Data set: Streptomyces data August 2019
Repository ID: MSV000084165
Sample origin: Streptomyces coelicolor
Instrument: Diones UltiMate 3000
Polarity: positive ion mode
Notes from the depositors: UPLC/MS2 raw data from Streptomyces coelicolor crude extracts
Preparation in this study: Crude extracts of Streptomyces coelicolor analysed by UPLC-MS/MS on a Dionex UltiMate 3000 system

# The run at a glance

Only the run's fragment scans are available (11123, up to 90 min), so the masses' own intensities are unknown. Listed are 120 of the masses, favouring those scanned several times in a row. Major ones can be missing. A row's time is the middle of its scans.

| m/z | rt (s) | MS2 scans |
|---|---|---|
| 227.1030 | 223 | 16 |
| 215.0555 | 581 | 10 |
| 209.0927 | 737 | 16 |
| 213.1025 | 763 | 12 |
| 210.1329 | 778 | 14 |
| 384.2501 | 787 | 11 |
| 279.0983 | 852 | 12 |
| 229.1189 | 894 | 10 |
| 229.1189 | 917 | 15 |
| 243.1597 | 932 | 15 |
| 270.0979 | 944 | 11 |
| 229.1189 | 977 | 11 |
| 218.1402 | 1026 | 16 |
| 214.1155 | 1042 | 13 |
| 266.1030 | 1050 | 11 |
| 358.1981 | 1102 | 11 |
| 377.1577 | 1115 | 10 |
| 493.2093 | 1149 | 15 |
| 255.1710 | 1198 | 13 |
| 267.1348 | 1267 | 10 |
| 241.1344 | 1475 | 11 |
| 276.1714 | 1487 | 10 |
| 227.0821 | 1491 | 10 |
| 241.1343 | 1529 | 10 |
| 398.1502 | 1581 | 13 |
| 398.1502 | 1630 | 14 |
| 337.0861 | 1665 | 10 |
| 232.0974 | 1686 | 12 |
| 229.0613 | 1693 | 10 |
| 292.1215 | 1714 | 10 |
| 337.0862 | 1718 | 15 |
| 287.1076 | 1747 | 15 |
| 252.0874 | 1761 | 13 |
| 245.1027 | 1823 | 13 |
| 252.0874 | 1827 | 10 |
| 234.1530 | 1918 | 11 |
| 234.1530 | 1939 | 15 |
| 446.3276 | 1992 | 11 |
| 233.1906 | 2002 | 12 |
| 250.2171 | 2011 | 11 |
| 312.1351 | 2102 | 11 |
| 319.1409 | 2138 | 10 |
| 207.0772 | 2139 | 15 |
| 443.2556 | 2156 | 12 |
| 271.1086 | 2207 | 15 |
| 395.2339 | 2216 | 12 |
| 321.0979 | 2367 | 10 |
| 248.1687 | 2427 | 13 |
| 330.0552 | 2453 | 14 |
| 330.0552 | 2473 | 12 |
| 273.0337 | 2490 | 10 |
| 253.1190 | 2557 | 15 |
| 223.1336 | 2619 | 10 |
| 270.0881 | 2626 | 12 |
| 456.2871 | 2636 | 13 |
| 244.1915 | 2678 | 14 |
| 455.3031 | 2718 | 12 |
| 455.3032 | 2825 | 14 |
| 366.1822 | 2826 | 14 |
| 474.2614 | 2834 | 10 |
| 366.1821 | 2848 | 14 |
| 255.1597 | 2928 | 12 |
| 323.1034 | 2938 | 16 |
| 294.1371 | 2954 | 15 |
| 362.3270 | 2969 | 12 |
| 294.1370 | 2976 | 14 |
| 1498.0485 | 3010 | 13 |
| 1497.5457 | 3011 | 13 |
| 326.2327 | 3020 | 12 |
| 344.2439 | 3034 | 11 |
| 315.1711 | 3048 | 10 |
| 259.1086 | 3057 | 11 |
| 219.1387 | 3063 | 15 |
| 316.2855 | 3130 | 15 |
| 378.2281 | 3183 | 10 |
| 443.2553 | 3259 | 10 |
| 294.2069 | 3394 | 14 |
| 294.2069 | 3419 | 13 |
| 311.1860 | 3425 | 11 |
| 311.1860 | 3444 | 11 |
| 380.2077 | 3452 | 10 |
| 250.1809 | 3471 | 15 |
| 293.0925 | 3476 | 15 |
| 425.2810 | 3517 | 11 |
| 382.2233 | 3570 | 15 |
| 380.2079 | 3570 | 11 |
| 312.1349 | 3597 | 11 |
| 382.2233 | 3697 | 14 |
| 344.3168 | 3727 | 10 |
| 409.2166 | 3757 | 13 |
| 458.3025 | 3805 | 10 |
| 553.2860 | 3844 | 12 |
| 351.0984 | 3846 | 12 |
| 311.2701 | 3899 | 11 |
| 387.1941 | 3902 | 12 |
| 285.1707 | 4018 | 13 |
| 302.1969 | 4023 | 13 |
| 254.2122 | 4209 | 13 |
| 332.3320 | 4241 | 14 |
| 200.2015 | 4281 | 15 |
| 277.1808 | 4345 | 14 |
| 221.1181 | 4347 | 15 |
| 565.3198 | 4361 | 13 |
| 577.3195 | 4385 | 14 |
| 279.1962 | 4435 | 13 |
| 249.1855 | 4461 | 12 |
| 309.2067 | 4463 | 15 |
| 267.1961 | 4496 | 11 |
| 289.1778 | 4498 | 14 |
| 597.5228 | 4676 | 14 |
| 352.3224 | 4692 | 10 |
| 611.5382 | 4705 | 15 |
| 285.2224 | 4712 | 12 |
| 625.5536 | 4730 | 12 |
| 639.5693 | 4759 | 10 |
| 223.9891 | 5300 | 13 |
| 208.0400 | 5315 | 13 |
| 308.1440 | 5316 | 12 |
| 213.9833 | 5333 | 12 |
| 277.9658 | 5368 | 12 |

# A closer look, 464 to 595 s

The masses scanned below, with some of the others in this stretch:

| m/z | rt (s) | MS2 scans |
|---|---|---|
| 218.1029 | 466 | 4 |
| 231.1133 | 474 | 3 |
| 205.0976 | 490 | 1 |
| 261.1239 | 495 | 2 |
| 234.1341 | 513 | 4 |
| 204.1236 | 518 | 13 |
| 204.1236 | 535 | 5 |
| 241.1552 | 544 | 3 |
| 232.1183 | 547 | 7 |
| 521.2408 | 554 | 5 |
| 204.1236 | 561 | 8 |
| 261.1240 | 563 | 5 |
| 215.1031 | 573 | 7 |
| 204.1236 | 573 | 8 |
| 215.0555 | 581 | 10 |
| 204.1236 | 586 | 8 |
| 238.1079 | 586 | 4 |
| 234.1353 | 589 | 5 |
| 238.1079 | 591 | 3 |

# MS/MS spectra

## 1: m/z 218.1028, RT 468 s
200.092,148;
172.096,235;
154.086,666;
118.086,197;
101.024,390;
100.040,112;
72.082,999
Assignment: C9H16NO5+; most likely C9H15NO5 as [M+H]+. No structure assigned. Class: Carboxylic acids and derivatives.
Fragment ions: 72.082 C4H10N+ | 100.040 C4H6NO2+ | 101.024 C4H5O3+ | 118.086 C5H12NO2+ | 154.086 C8H12NO2+ | 172.096 C8H14NO3+ | 200.092 C9H14NO4+
Chance of each structure for C9H15NO5 [M+H]+: 0.58 2-(3-carboxypropanoylamino)-3-methylbutanoic acid, CC(C)C(NC(=O)CCC(=O)O)C(=O)O | 0.42 other

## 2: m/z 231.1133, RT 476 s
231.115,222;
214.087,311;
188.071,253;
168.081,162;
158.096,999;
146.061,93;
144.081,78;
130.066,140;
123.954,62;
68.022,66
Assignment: Neutral formula C13H14N2O2 ([M+H]+); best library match Tetrahydroharman-3-carboxylic acid, SMILES CC1NC(C(=O)O)Cc2c1[nH]c1ccccc21.
Fragment ions: 130.066 C9H8N+ indolylmethyl (quinolinium) | 144.081 C10H10N+ | 146.061 C9H8NO+ | 158.096 C11H12N+ | 168.081 C12H10N+ | 188.071 C11H10NO2+ | 214.087 C13H12NO2+ | 231.115 C13H15N2O2+ (precursor)

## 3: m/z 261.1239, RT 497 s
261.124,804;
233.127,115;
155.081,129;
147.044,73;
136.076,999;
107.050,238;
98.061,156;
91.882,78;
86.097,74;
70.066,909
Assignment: C14H16N2O3, seen as [M+H]+. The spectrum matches cyclo(tyrosyl-prolyl), O=C1C(Cc2ccc(O)cc2)N=C(O)C2CCCN12 (MSI level 2). (Carboxylic acids and derivatives).
Fragment ions: 70.066 C4H8N+ pyrrolinium (proline/pyrrolidine immonium) | 98.061 C5H8NO+ | 107.050 C7H7O+ hydroxybenzyl | 136.076 C8H10NO+ tyrosine immonium | 147.044 C9H7O2+ | 155.081 C7H11N2O2+ (*C1N=C(O)C2CCCN2C1=O) | 261.124 C14H17N2O3+ (precursor)

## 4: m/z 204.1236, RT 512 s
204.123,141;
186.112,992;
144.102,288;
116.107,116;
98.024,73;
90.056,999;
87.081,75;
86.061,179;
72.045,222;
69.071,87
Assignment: Ion formula C9H18NO4+; adduct and structure open.
Fragment ions: 69.071 C5H9+ | 72.045 C3H6NO+ | 86.061 C4H8NO+ | 87.081 C5H11O+ | 90.056 C3H8NO2+ | 98.024 C4H4NO2+ | 116.107 C6H14NO+ | 144.102 C7H14NO2+ | 186.112 C9H16NO3+ | 204.123 C9H18NO4+ (precursor)

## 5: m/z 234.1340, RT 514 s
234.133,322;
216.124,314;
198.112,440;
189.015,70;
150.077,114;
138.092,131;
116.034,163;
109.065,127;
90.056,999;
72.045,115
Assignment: C10H20NO5+; most likely C10H19NO5 as [M+H]+. No structure assigned.
Fragment ions: 72.045 C3H6NO+ | 90.056 C3H8NO2+ | 109.065 C7H9O+ | 116.034 C4H6NO3+ | 138.092 C8H12NO+ | 198.112 C10H16NO3+ | 216.124 C10H18NO4+ | 234.133 C10H20NO5+ (precursor)
Chance of each structure for C10H19NO5 [M+H]+: 0.20 CC(O)C(C)(C)C(O)C(=O)NCCC(=O)O | 0.10 CCC(C)(CO)C(O)C(=O)NCCC(=O)O (in silico) | 0.03 CC(C)(CCO)C(O)C(=O)NCCC(=O)O | 0.67 other

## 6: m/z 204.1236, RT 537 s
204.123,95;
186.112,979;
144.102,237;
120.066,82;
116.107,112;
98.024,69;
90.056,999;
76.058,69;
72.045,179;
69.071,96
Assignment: Ion formula C9H18NO4+; adduct and structure open. Class: Carboxylic acids and derivatives.
Fragment ions: 69.071 C5H9+ | 72.045 C3H6NO+ | 90.056 C3H8NO2+ | 98.024 C4H4NO2+ | 116.107 C6H14NO+ | 120.066 C4H10NO3+ | 144.102 C7H14NO2+ | 186.112 C9H16NO3+ | 204.123 C9H18NO4+ (precursor)

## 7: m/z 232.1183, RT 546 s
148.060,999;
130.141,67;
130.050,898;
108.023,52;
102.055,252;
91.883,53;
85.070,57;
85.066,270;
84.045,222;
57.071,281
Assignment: C10H18NO5+; most likely C10H17NO5 as [M+H]+. No structure assigned. Class: Carboxylic acids and derivatives.
Fragment ions: 57.071 C4H9+ | 84.045 C4H6NO+ | 85.066 C5H9O+ | 102.055 C4H8NO2+ | 130.050 C5H8NO3+ | 148.060 C5H10NO4+
Chance of each structure for C10H17NO5 [M+H]+: 0.32 CC(C)CC(=O)NC(CCC(=O)O)C(=O)O | 0.03 Glu-C5:0, CCCCC(=O)NC(CCC(=O)O)C(=O)O (in silico) | 0.65 other

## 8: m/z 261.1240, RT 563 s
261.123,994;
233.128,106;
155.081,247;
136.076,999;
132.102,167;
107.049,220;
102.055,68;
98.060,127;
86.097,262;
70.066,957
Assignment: Neutral formula C14H16N2O3 ([M+H]+); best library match cyclo(tyrosyl-prolyl), SMILES O=C1C(Cc2ccc(O)cc2)N=C(O)C2CCCN12.
Fragment ions: 70.066 C4H8N+ pyrrolinium (proline/pyrrolidine immonium) | 98.060 C5H8NO+ | 107.049 C7H7O+ hydroxybenzyl | 136.076 C8H10NO+ tyrosine immonium | 155.081 C7H11N2O2+ (*C1N=C(O)C2CCCN2C1=O) | 233.128 C13H17N2O2+ | 261.123 C14H17N2O3+ (precursor)

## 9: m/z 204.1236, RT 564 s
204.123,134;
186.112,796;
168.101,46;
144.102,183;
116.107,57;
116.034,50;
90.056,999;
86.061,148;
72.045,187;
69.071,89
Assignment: Ion formula C9H18NO4+; adduct and structure open. Class: Carboxylic acids and derivatives.
Fragment ions: 69.071 C5H9+ | 72.045 C3H6NO+ | 86.061 C4H8NO+ | 90.056 C3H8NO2+ | 116.034 C4H6NO3+ | 116.107 C6H14NO+ | 144.102 C7H14NO2+ | 168.101 C9H14NO2+ | 186.112 C9H16NO3+ | 204.123 C9H18NO4+ (precursor)

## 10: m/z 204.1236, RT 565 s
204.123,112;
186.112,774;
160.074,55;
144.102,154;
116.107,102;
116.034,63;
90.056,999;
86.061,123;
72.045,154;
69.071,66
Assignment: Ion formula C9H18NO4+; adduct and structure open.
Fragment ions: 69.071 C5H9+ | 72.045 C3H6NO+ | 86.061 C4H8NO+ | 90.056 C3H8NO2+ | 116.034 C4H6NO3+ | 116.107 C6H14NO+ | 144.102 C7H14NO2+ | 186.112 C9H16NO3+ | 204.123 C9H18NO4+ (precursor)

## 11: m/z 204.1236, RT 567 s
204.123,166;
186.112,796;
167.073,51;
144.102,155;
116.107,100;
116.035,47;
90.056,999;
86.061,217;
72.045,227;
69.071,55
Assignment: Ion formula C9H18NO4+; adduct and structure open. Class: Carboxylic acids and derivatives.
Fragment ions: 69.071 C5H9+ | 72.045 C3H6NO+ | 86.061 C4H8NO+ | 90.056 C3H8NO2+ | 116.035 C4H6NO3+ | 116.107 C6H14NO+ | 144.102 C7H14NO2+ | 186.112 C9H16NO3+ | 204.123 C9H18NO4+ (precursor)

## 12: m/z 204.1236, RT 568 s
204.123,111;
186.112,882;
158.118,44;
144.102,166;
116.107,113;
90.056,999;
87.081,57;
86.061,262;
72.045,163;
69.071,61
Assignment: Ion formula C9H18NO4+; adduct and structure open. Class: Carboxylic acids and derivatives.
Fragment ions: 69.071 C5H9+ | 72.045 C3H6NO+ | 86.061 C4H8NO+ | 87.081 C5H11O+ | 90.056 C3H8NO2+ | 116.107 C6H14NO+ | 144.102 C7H14NO2+ | 158.118 C8H16NO2+ | 186.112 C9H16NO3+ | 204.123 C9H18NO4+ (precursor)

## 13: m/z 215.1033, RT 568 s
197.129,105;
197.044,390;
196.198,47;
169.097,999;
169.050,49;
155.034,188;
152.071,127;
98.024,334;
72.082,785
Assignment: C9H15N2O4+; most likely C9H14N2O4 as [M+H]+. No structure assigned.
Fragment ions: 72.082 C4H10N+ | 98.024 C4H4NO2+ | 152.071 C8H10NO2+ | 155.034 C7H7O4+ | 169.050 C8H9O4+ | 169.097 C8H13N2O2+
Chance of each structure for C9H14N2O4 [M+H]+: 0.14 CC(C)C(NC(=O)C=CC(N)=O)C(=O)O (in silico) | 0.07 CC(C)C(N=C(N)C=CC(=O)O)C(=O)O | 0.79 other

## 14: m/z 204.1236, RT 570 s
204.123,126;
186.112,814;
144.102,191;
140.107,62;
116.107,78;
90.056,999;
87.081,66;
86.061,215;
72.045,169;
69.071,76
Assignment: Ion formula C9H18NO4+; adduct and structure open. Class: Carboxylic acids and derivatives.
Fragment ions: 69.071 C5H9+ | 72.045 C3H6NO+ | 86.061 C4H8NO+ | 87.081 C5H11O+ | 90.056 C3H8NO2+ | 116.107 C6H14NO+ | 140.107 C8H14NO+ | 144.102 C7H14NO2+ | 186.112 C9H16NO3+ | 204.123 C9H18NO4+ (precursor)

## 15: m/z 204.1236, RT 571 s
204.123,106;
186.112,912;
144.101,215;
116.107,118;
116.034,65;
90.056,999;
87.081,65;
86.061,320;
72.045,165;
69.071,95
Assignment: Ion formula C9H18NO4+; adduct and structure open. Class: Carboxylic acids and derivatives.
Fragment ions: 69.071 C5H9+ | 72.045 C3H6NO+ | 86.061 C4H8NO+ | 87.081 C5H11O+ | 90.056 C3H8NO2+ | 116.034 C4H6NO3+ | 116.107 C6H14NO+ | 144.101 C7H14NO2+ | 186.112 C9H16NO3+ | 204.123 C9H18NO4+ (precursor)

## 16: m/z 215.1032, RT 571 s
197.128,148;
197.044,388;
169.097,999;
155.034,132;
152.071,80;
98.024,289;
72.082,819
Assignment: C9H15N2O4+; most likely C9H14N2O4 as [M+H]+. No structure assigned. Class: Carboxylic acids and derivatives.
Fragment ions: 72.082 C4H10N+ | 98.024 C4H4NO2+ | 152.071 C8H10NO2+ | 155.034 C7H7O4+ | 169.097 C8H13N2O2+
Chance of each structure for C9H14N2O4 [M+H]+: 0.14 CC(C)C(NC(=O)C=CC(N)=O)C(=O)O (in silico) | 0.07 CC(C)C(N=C(N)C=CC(=O)O)C(=O)O | 0.79 other

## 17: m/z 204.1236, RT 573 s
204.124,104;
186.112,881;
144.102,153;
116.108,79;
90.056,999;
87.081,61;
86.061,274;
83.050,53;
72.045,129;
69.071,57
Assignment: Ion formula C9H18NO4+; adduct and structure open. Class: Carboxylic acids and derivatives.
Fragment ions: 69.071 C5H9+ | 72.045 C3H6NO+ | 83.050 C5H7O+ | 86.061 C4H8NO+ | 87.081 C5H11O+ | 90.056 C3H8NO2+ | 116.108 C6H14NO+ | 144.102 C7H14NO2+ | 186.112 C9H16NO3+ | 204.124 C9H18NO4+ (precursor)

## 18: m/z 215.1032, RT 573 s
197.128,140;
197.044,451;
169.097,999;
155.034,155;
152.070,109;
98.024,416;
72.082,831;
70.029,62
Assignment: C9H15N2O4+; most likely C9H14N2O4 as [M+H]+. No structure assigned. Class: Carboxylic acids and derivatives.
Fragment ions: 70.029 C3H4NO+ | 72.082 C4H10N+ | 98.024 C4H4NO2+ | 152.070 C8H10NO2+ | 155.034 C7H7O4+ | 169.097 C8H13N2O2+
Chance of each structure for C9H14N2O4 [M+H]+: 0.14 CC(C)C(NC(=O)C=CC(N)=O)C(=O)O (in silico) | 0.07 CC(C)C(N=C(N)C=CC(=O)O)C(=O)O | 0.79 other

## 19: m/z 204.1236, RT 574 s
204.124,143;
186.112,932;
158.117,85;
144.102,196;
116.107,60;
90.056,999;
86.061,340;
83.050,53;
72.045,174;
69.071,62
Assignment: Ion formula C9H18NO4+; adduct and structure open. Class: Carboxylic acids and derivatives.
Fragment ions: 69.071 C5H9+ | 72.045 C3H6NO+ | 83.050 C5H7O+ | 86.061 C4H8NO+ | 90.056 C3H8NO2+ | 116.107 C6H14NO+ | 144.102 C7H14NO2+ | 158.117 C8H16NO2+ | 186.112 C9H16NO3+ | 204.124 C9H18NO4+ (precursor)

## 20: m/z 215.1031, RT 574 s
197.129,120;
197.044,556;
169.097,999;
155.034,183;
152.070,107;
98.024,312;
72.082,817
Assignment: C9H15N2O4+; most likely C9H14N2O4 as [M+H]+. No structure assigned. Class: Carboxylic acids and derivatives.
Fragment ions: 72.082 C4H10N+ | 98.024 C4H4NO2+ | 152.070 C8H10NO2+ | 155.034 C7H7O4+ | 169.097 C8H13N2O2+
Chance of each structure for C9H14N2O4 [M+H]+: 0.14 CC(C)C(NC(=O)C=CC(N)=O)C(=O)O (in silico) | 0.07 CC(C)C(N=C(N)C=CC(=O)O)C(=O)O | 0.79 other

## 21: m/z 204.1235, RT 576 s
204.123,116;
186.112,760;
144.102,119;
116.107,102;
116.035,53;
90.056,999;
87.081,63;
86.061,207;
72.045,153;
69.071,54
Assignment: Ion formula C9H18NO4+; adduct and structure open. Class: Carboxylic acids and derivatives.
Fragment ions: 69.071 C5H9+ | 72.045 C3H6NO+ | 86.061 C4H8NO+ | 87.081 C5H11O+ | 90.056 C3H8NO2+ | 116.035 C4H6NO3+ | 116.107 C6H14NO+ | 144.102 C7H14NO2+ | 186.112 C9H16NO3+ | 204.123 C9H18NO4+ (precursor)

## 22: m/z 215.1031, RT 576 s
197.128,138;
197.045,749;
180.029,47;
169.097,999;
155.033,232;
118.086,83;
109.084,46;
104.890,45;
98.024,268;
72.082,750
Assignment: C9H15N2O4+; most likely C9H14N2O4 as [M+H]+. No structure assigned. Class: Carboxylic acids and derivatives.
Fragment ions: 72.082 C4H10N+ | 98.024 C4H4NO2+ | 118.086 C5H12NO2+ | 155.033 C7H7O4+ | 169.097 C8H13N2O2+
Chance of each structure for C9H14N2O4 [M+H]+: 0.14 CC(C)C(NC(=O)C=CC(N)=O)C(=O)O (in silico) | 0.07 CC(C)C(N=C(N)C=CC(=O)O)C(=O)O | 0.79 other

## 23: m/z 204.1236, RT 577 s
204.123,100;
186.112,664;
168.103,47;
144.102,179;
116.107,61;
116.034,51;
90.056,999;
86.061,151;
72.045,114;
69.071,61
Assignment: Ion formula C9H18NO4+; adduct and structure open. Class: Carboxylic acids and derivatives.
Fragment ions: 69.071 C5H9+ | 72.045 C3H6NO+ | 86.061 C4H8NO+ | 90.056 C3H8NO2+ | 116.034 C4H6NO3+ | 116.107 C6H14NO+ | 144.102 C7H14NO2+ | 168.103 C9H14NO2+ | 186.112 C9H16NO3+ | 204.123 C9H18NO4+ (precursor)

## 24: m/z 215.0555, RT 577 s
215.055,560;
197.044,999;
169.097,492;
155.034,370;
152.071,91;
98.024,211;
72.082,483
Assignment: C9H11O6+; most likely C9H10O6 as [M+H]+. No structure assigned.
Fragment ions: 155.034 C7H7O4+ | 197.044 C9H9O5+ | 215.055 C9H11O6+ (precursor)

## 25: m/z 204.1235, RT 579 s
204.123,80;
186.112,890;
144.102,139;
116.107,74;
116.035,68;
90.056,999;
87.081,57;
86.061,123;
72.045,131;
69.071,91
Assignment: Ion formula C9H18NO4+; adduct and structure open. Class: Carboxylic acids and derivatives.
Fragment ions: 69.071 C5H9+ | 72.045 C3H6NO+ | 86.061 C4H8NO+ | 87.081 C5H11O+ | 90.056 C3H8NO2+ | 116.035 C4H6NO3+ | 116.107 C6H14NO+ | 144.102 C7H14NO2+ | 186.112 C9H16NO3+ | 204.123 C9H18NO4+ (precursor)

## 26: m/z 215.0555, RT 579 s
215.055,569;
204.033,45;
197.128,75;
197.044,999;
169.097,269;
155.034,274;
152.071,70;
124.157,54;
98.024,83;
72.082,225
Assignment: C9H11O6+; most likely C9H10O6 as [M+H]+. No structure assigned.
Fragment ions: 155.034 C7H7O4+ | 197.044 C9H9O5+ | 215.055 C9H11O6+ (precursor)

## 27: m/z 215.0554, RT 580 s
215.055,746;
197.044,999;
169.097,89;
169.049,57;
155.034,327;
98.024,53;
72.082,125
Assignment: C9H11O6+; most likely C9H10O6 as [M+H]+. No structure assigned.
Fragment ions: 155.034 C7H7O4+ | 169.049 C8H9O4+ | 197.044 C9H9O5+ | 215.055 C9H11O6+ (precursor)

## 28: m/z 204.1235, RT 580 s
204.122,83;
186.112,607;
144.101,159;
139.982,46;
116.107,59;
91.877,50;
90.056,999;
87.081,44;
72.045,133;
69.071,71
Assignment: Ion formula C9H18NO4+; adduct and structure open. Class: Carboxylic acids and derivatives.
Fragment ions: 69.071 C5H9+ | 72.045 C3H6NO+ | 87.081 C5H11O+ | 90.056 C3H8NO2+ | 116.107 C6H14NO+ | 144.101 C7H14NO2+ | 186.112 C9H16NO3+ | 204.122 C9H18NO4+ (precursor)

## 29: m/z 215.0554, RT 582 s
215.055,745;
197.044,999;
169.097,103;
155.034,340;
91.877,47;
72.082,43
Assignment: C9H11O6+; most likely C9H10O6 as [M+H]+. No structure assigned.
Fragment ions: 155.034 C7H7O4+ | 197.044 C9H9O5+ | 215.055 C9H11O6+ (precursor)

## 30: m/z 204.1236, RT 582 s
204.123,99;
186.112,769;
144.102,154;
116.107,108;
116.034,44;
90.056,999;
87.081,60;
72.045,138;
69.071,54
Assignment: Ion formula C9H18NO4+; adduct and structure open. Class: Carboxylic acids and derivatives.
Fragment ions: 69.071 C5H9+ | 72.045 C3H6NO+ | 87.081 C5H11O+ | 90.056 C3H8NO2+ | 116.034 C4H6NO3+ | 116.107 C6H14NO+ | 144.102 C7H14NO2+ | 186.112 C9H16NO3+ | 204.123 C9H18NO4+ (precursor)

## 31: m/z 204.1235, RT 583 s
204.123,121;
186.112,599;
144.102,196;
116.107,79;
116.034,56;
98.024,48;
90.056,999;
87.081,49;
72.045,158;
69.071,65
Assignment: Ion formula C9H18NO4+; adduct and structure open. Class: Carboxylic acids and derivatives.
Fragment ions: 69.071 C5H9+ | 72.045 C3H6NO+ | 87.081 C5H11O+ | 90.056 C3H8NO2+ | 98.024 C4H4NO2+ | 116.034 C4H6NO3+ | 116.107 C6H14NO+ | 144.102 C7H14NO2+ | 186.112 C9H16NO3+ | 204.123 C9H18NO4+ (precursor)

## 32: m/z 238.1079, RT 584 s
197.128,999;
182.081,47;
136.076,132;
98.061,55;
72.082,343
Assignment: C12H16NO4+; most likely C12H15NO4 as [M+H]+. No structure assigned. Much of the strong signal is not assigned to this ion.

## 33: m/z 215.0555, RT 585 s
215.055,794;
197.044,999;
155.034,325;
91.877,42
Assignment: C9H11O6+; most likely C9H10O6 as [M+H]+. No structure assigned.
Fragment ions: 155.034 C7H7O4+ | 197.044 C9H9O5+ | 215.055 C9H11O6+ (precursor)

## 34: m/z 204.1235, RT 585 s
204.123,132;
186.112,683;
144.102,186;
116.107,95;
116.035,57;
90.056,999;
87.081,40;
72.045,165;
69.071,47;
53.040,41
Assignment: Ion formula C9H18NO4+; adduct and structure open. Class: Carboxylic acids and derivatives.
Fragment ions: 69.071 C5H9+ | 72.045 C3H6NO+ | 87.081 C5H11O+ | 90.056 C3H8NO2+ | 116.035 C4H6NO3+ | 116.107 C6H14NO+ | 144.102 C7H14NO2+ | 186.112 C9H16NO3+ | 204.123 C9H18NO4+ (precursor)

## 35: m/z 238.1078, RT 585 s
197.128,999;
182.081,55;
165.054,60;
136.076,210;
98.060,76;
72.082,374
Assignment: C12H16NO4+; most likely C12H15NO4 as [M+H]+. No structure assigned. Much of the strong signal is not assigned to this ion.

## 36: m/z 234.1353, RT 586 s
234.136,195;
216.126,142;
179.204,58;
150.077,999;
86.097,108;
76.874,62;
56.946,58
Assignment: C11H16N5O+; most likely C11H15N5O as [M+H]+. No structure assigned.
Fragment ions: 86.097 C5H12N+ | 150.077 C6H8N5+ | 216.126 C11H14N5+ | 234.136 C11H16N5O+ (precursor)

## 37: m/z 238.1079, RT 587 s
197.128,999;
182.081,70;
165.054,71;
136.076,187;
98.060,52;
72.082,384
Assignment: C12H16NO4+; most likely C12H15NO4 as [M+H]+. No structure assigned. Much of the strong signal is not assigned to this ion.

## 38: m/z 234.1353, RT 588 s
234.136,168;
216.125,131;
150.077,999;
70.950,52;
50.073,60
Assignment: C11H16N5O+; most likely C11H15N5O as [M+H]+. No structure assigned.
Fragment ions: 150.077 C6H8N5+ | 216.125 C11H14N5+ | 234.136 C11H16N5O+ (precursor)

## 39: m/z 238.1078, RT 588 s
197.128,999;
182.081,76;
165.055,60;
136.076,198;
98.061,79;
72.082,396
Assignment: C12H16NO4+; most likely C12H15NO4 as [M+H]+. No structure assigned. Much of the strong signal is not assigned to this ion.

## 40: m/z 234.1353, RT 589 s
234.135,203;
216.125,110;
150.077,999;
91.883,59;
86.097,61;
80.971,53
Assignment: C11H16N5O+; most likely C11H15N5O as [M+H]+. No structure assigned.
Fragment ions: 86.097 C5H12N+ | 150.077 C6H8N5+ | 216.125 C11H14N5+ | 234.135 C11H16N5O+ (precursor)

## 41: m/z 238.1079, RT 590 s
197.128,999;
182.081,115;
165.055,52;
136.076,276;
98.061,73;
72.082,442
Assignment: C12H16NO4+; most likely C12H15NO4 as [M+H]+. No structure assigned. Much of the strong signal is not assigned to this ion.

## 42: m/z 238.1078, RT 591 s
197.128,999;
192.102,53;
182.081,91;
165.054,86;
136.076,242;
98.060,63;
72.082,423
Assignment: C12H16NO4+; most likely C12H15NO4 as [M+H]+. No structure assigned. Much of the strong signal is not assigned to this ion.

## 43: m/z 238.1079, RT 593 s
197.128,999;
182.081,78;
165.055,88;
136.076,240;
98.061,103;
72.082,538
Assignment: C12H16NO4+; most likely C12H15NO4 as [M+H]+. No structure assigned. Much of the strong signal is not assigned to this ion.

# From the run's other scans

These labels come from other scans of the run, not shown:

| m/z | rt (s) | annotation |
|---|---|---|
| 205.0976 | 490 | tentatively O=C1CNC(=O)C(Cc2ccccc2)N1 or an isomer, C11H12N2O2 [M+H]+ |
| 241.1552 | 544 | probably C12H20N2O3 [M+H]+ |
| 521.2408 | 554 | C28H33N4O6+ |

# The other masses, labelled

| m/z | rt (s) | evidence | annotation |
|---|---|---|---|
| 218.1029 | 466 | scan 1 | probably C9H15NO5 [M+H]+ |
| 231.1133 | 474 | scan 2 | putatively Tetrahydroharman-3-carboxylic acid, C13H14N2O2 [M+H]+ |
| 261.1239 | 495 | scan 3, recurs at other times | putatively cyclo(tyrosyl-prolyl), C14H16N2O3 [M+H]+ (perhaps background, or a peak's tail) |
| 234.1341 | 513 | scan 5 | probably C10H19NO5 [M+H]+ |
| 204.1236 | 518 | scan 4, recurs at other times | C9H18NO4+ (perhaps background, or a peak's tail) |
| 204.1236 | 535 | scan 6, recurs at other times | C9H18NO4+ (perhaps background, or a peak's tail) |
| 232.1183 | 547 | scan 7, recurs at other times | probably C10H17NO5 [M+H]+ (perhaps background, or a peak's tail) |
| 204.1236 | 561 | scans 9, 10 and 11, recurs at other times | C9H18NO4+ (perhaps background, or a peak's tail) |
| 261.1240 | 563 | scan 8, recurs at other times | putatively cyclo(tyrosyl-prolyl), C14H16N2O3 [M+H]+ (perhaps background, or a peak's tail) |
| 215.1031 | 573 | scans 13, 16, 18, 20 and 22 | probably C9H14N2O4 [M+H]+ |
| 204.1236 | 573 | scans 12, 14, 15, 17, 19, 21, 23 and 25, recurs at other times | C9H18NO4+ (perhaps background, or a peak's tail) |
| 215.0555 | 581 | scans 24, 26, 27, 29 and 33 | probably C9H10O6 [M+H]+ |
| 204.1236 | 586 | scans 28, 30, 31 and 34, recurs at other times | C9H18NO4+ (perhaps background, or a peak's tail) |
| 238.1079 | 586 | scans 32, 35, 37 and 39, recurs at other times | probably C12H15NO4 [M+H]+ (the spectrum may be mixed) (perhaps background, or a peak's tail) |
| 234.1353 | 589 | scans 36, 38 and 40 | probably C11H15N5O [M+H]+ |
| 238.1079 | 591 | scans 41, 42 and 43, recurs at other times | probably C12H15NO4 [M+H]+ (the spectrum may be mixed) (perhaps background, or a peak's tail) |